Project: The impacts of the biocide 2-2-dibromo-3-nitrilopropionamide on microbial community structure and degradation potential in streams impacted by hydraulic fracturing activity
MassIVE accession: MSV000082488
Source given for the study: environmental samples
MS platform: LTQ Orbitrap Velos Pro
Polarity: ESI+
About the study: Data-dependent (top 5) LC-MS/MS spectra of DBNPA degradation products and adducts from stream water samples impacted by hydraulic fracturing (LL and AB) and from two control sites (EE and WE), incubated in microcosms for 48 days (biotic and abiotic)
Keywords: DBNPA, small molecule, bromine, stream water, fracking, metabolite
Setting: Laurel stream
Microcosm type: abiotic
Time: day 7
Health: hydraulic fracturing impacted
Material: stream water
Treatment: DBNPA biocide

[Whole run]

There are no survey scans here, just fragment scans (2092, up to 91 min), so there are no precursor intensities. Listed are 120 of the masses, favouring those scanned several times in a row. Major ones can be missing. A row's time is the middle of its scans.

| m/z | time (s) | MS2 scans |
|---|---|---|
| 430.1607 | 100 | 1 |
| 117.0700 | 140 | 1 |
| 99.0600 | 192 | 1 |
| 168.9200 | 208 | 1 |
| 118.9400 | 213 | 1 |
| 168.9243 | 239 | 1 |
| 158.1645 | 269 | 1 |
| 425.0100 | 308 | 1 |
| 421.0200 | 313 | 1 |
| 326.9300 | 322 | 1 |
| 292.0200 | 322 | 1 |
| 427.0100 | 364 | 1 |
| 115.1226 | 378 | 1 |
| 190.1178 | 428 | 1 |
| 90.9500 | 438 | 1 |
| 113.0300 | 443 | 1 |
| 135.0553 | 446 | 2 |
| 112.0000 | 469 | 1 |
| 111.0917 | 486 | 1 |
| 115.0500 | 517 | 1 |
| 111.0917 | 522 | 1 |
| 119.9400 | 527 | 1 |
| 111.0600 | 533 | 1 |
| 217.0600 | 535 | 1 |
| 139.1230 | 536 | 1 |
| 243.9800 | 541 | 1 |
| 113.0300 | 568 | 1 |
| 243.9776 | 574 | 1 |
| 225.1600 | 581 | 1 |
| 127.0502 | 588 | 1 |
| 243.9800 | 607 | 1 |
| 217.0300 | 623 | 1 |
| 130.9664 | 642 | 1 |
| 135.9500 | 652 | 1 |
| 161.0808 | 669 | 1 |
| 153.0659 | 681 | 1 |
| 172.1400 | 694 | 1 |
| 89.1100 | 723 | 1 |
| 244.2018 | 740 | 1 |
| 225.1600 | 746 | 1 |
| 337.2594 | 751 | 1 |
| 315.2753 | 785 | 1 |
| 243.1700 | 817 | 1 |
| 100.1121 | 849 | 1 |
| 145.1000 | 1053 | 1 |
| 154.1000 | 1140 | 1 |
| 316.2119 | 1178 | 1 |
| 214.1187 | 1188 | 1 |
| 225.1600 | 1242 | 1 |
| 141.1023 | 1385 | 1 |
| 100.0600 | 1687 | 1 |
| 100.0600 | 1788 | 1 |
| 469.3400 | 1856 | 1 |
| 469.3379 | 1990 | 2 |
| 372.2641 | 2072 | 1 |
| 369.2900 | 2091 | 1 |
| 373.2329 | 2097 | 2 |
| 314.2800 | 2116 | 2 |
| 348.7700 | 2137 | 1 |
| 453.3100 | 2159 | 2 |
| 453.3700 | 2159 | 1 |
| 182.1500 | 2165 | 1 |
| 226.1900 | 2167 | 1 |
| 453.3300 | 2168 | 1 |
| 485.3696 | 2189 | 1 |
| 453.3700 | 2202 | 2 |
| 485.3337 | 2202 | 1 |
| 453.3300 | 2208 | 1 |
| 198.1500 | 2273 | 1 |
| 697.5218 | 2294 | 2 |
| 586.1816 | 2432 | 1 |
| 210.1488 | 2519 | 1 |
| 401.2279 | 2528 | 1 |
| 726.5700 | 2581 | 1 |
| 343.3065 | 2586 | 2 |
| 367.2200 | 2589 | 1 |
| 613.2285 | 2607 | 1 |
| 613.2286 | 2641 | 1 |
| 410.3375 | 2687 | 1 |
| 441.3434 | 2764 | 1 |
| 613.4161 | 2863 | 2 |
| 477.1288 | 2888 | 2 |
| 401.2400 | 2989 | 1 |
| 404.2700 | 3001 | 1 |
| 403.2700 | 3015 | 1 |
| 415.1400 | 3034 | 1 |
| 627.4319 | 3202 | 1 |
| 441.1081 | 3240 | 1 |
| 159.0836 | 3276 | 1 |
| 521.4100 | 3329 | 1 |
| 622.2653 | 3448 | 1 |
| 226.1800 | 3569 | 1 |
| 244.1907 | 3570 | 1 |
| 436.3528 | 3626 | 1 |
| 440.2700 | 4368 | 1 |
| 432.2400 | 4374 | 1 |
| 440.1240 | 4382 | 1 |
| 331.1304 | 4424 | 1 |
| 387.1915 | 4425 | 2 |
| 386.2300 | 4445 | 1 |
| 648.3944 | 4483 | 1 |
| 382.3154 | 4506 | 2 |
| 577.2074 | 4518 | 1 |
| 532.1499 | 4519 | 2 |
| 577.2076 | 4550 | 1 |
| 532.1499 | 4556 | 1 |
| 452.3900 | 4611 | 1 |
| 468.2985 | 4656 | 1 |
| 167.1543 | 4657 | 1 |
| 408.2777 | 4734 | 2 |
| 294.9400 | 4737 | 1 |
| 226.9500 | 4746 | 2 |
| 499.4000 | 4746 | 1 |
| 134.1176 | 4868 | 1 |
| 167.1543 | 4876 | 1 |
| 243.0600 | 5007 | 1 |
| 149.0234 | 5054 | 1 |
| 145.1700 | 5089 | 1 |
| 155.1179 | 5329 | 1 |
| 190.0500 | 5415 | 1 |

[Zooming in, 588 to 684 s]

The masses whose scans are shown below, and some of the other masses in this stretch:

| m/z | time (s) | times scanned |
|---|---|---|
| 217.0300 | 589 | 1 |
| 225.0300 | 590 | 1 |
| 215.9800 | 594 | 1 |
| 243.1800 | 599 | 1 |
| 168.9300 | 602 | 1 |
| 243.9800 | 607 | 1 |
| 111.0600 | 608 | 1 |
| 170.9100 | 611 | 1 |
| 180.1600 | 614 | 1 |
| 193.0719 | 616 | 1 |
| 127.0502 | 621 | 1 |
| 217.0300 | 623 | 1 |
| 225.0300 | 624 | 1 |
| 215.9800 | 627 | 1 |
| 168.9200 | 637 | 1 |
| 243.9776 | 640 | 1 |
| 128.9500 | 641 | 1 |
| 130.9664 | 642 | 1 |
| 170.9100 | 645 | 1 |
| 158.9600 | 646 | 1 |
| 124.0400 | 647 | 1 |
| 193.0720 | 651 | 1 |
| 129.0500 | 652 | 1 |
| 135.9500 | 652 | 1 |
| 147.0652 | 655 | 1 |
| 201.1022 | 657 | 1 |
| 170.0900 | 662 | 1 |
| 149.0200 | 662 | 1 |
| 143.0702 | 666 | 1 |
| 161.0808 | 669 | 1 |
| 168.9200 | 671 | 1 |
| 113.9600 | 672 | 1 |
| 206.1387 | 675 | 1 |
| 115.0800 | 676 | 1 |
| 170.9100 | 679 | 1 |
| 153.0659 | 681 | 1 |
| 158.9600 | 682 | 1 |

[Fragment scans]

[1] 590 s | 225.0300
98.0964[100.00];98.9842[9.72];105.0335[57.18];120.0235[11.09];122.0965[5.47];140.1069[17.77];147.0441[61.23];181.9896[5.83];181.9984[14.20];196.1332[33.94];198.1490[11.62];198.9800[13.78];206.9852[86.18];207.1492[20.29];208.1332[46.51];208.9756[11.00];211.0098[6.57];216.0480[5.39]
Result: No annotation.

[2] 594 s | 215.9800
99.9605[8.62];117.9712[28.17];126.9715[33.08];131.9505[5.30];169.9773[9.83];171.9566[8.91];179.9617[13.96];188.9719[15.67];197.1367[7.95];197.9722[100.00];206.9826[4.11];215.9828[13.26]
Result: Likely inorganic or metal-containing ion. (p = 0.80)

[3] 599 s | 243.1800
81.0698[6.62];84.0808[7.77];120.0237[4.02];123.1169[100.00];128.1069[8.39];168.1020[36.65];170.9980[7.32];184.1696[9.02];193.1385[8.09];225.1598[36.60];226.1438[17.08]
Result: Low-mass fragments fit 84.0808 C5H10N+.

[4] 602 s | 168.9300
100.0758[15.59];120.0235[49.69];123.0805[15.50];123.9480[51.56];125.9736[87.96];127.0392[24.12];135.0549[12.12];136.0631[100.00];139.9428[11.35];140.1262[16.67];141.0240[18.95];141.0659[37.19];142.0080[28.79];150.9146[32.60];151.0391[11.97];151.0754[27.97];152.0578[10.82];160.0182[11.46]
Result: No confident match or formula.

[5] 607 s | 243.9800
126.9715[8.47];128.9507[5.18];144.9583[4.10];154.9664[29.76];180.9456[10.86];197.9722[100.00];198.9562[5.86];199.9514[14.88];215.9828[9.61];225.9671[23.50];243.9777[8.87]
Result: Likely inorganic or metal-containing ion. (p = 0.80)

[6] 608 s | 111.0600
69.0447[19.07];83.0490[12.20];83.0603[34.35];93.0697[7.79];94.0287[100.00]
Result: Not annotated.

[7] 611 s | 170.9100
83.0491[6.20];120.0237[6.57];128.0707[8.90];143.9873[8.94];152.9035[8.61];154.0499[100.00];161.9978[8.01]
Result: Likely inorganic or metal-containing ion. This scan alone may not settle the call. (p = 0.78)

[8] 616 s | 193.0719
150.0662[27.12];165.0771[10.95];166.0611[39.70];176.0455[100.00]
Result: Ion C8H9N4O2+, likely [M+H]+ of C8H8N4O2; structure open. (p = 0.77).
Peak assignments:
- 150.0662 C7H8N3O+
- 165.0771 C7H9N4O+
- 166.0611 C7H8N3O2+
- 176.0455 C8H6N3O2+

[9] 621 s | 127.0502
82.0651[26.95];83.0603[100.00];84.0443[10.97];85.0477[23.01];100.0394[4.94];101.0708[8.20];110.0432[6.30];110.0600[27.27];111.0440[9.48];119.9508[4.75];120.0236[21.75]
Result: Ion C5H7N2O2+, likely [M+H]+ of C5H6N2O2; structure open. (p = 0.85).
Peak assignments:
- 83.0603 C4H7N2+
- 84.0443 C4H6NO+
- 100.0394 C4H6NO2+

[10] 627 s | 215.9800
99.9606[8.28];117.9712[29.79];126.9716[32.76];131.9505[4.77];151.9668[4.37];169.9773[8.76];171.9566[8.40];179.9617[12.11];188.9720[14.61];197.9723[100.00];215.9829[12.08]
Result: Likely inorganic or metal-containing ion. (p = 0.80)

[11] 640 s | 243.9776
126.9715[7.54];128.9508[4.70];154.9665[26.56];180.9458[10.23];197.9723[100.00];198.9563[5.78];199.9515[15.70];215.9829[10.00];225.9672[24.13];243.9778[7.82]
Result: Likely inorganic or metal-containing ion. (p = 0.80)

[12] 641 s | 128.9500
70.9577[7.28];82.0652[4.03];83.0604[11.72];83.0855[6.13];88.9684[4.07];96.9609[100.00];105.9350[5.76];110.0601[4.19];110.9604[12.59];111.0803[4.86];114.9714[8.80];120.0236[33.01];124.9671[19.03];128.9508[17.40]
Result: Likely inorganic or metal-containing ion. (p = 0.80)

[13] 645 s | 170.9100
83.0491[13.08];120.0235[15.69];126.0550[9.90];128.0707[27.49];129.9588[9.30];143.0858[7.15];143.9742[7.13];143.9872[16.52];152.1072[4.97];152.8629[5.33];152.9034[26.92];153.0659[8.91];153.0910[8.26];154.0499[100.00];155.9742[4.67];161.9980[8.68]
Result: Likely inorganic or metal-containing ion. This scan alone may not settle the call. (p = 0.78)

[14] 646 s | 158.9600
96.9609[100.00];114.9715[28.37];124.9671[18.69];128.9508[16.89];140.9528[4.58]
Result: Likely inorganic or metal-containing ion. (p = 0.80)

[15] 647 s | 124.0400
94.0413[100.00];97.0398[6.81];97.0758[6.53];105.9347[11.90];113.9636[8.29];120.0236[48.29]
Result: Not annotated.

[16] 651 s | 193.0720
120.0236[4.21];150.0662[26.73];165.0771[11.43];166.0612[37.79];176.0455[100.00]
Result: Ion C8H9N4O2+, likely [M+H]+ of C8H8N4O2; structure open. (p = 0.77).
Peak assignments:
- 150.0662 C7H8N3O+
- 165.0771 C7H9N4O+
- 166.0612 C7H8N3O2+
- 176.0455 C8H6N3O2+

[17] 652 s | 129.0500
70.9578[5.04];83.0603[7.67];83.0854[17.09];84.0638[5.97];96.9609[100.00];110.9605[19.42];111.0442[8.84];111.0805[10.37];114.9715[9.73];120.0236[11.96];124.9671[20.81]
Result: Unknown.

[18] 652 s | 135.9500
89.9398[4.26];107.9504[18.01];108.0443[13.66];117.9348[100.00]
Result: Likely inorganic or metal-containing ion. (p = 0.80)

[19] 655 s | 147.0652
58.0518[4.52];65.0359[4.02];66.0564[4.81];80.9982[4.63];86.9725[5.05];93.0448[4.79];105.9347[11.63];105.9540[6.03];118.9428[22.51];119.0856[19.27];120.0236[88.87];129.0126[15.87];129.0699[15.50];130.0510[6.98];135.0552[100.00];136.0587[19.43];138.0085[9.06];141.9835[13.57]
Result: Ion C6H11O4+, likely [M+H]+ of C6H10O4; structure open. Some main peaks are unassigned, so the spectrum may be mixed.

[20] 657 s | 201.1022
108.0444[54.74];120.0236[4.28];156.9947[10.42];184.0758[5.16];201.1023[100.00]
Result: Best ion formula, uncertain: C12H13N2O+. This spectrum alone may not be enough to confirm it. (p = 0.61).
Possible structures for C12H12N2O [M+H]+ (probability):
- 4,4`-Oxydianiline, Nc1ccc(Oc2ccc(N)cc2)cc1: 0.27
- other: 0.73
Peak assignments:
- 108.0444 C6H6NO+
- 184.0758 C12H10NO+
- 201.1023 C12H13N2O+ precursor

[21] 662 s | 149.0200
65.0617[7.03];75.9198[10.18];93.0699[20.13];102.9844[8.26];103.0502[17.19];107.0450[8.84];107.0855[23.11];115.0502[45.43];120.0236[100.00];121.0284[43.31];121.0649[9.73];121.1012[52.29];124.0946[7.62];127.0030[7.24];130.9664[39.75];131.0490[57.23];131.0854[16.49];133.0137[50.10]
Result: Unassigned.

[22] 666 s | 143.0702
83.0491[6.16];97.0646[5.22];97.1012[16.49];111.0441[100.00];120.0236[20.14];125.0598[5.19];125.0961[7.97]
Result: Ion C7H11O3+, likely [M+H]+ of C7H10O3; structure open. (p = 0.98).
Possible structures for C7H10O3 [M+H]+ (probability):
- 2-methoxy-3,4-dimethyl-2H-furan-5-one, COC1OC(=O)C(C)=C1C: 0.07
- 5-methoxy-4,5-dimethylfuran-2-one, COC1(C)OC(=O)C=C1C: 0.05
- mesifurane, COC1=C(C)OC(C)C1=O: 0.04
- methyl 2-methyl-4-oxopent-2-enoate, COC(=O)C(C)=CC(C)=O: 0.03
- other: 0.81
Peak assignments:
- 83.0491 C5H7O+
- 97.0646 C6H9O+
- 111.0441 C6H7O2+
- 125.0598 C7H9O2+

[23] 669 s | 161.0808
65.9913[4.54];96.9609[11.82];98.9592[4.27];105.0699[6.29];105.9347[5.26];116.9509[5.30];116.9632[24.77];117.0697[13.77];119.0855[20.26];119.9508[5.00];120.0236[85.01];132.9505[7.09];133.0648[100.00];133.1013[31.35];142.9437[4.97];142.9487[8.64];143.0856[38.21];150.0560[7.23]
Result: Best ion formula, uncertain: C7H13O4+. Some main peaks are unassigned, so the spectrum may be mixed.

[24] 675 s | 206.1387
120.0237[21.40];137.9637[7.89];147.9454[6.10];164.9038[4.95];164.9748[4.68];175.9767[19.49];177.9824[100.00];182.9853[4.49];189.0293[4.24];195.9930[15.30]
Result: Best ion formula, uncertain: C9H20NO4+. Some main peaks are unassigned, so the spectrum may be mixed.

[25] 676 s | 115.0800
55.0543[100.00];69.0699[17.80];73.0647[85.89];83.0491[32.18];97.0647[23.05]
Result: Unknown.

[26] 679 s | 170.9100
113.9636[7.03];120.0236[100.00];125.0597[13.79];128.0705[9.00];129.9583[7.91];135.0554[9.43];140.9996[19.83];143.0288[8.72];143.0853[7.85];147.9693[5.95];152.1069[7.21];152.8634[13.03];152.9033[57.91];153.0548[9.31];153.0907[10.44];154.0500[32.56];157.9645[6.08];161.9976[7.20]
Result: Likely inorganic or metal-containing ion. (p = 0.80)

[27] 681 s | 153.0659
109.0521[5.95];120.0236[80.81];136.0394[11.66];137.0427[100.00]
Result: Best ion formula, uncertain: C7H9N2O2+. Some main peaks are unassigned, so the spectrum may be mixed.

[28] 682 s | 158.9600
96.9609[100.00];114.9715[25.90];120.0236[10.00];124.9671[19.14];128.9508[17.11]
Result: Likely inorganic or metal-containing ion. (p = 0.80)

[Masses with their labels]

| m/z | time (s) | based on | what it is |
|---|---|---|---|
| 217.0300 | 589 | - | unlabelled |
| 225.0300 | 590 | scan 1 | unlabelled |
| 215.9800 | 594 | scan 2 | probably an inorganic or metal-containing ion |
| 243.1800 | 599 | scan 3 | unlabelled |
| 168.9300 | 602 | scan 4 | unlabelled |
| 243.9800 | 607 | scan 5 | probably an inorganic or metal-containing ion |
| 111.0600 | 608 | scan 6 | unlabelled |
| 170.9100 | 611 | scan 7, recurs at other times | probably an inorganic or metal-containing ion (perhaps background, or a peak's tail) |
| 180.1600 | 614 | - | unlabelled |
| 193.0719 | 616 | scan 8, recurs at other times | probably C8H8N4O2 [M+H]+ (perhaps background, or a peak's tail) |
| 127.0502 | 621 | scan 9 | probably C5H6N2O2 [M+H]+ |
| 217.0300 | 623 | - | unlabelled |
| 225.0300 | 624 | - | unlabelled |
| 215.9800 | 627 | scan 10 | probably an inorganic or metal-containing ion |
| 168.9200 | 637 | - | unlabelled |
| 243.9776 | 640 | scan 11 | probably an inorganic or metal-containing ion |
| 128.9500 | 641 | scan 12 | probably an inorganic or metal-containing ion |
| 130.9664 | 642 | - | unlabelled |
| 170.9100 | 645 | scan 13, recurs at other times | probably an inorganic or metal-containing ion (perhaps background, or a peak's tail) |
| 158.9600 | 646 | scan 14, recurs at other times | probably an inorganic or metal-containing ion (perhaps background, or a peak's tail) |
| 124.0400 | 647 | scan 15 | unlabelled |
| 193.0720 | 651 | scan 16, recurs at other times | probably C8H8N4O2 [M+H]+ (perhaps background, or a peak's tail) |
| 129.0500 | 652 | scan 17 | unlabelled |
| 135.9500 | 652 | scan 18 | probably an inorganic or metal-containing ion |
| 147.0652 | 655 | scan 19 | probably C6H10O4 [M+H]+ (the spectrum may be mixed) |
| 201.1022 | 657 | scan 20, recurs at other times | tentatively C12H13N2O+ (perhaps background, or a peak's tail) |
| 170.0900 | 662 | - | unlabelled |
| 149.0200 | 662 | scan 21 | unlabelled |
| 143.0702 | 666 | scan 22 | probably C7H10O3 [M+H]+ |
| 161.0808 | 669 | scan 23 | tentatively C7H13O4+ (the spectrum may be mixed) |
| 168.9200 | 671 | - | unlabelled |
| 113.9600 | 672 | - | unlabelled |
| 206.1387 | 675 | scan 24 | tentatively C9H20NO4+ (the spectrum may be mixed) |
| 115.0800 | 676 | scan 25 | unlabelled |
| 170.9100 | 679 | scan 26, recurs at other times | probably an inorganic or metal-containing ion (perhaps background, or a peak's tail) |
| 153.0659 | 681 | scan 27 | tentatively C7H9N2O2+ (the spectrum may be mixed) |
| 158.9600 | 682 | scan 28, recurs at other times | probably an inorganic or metal-containing ion (perhaps background, or a peak's tail) |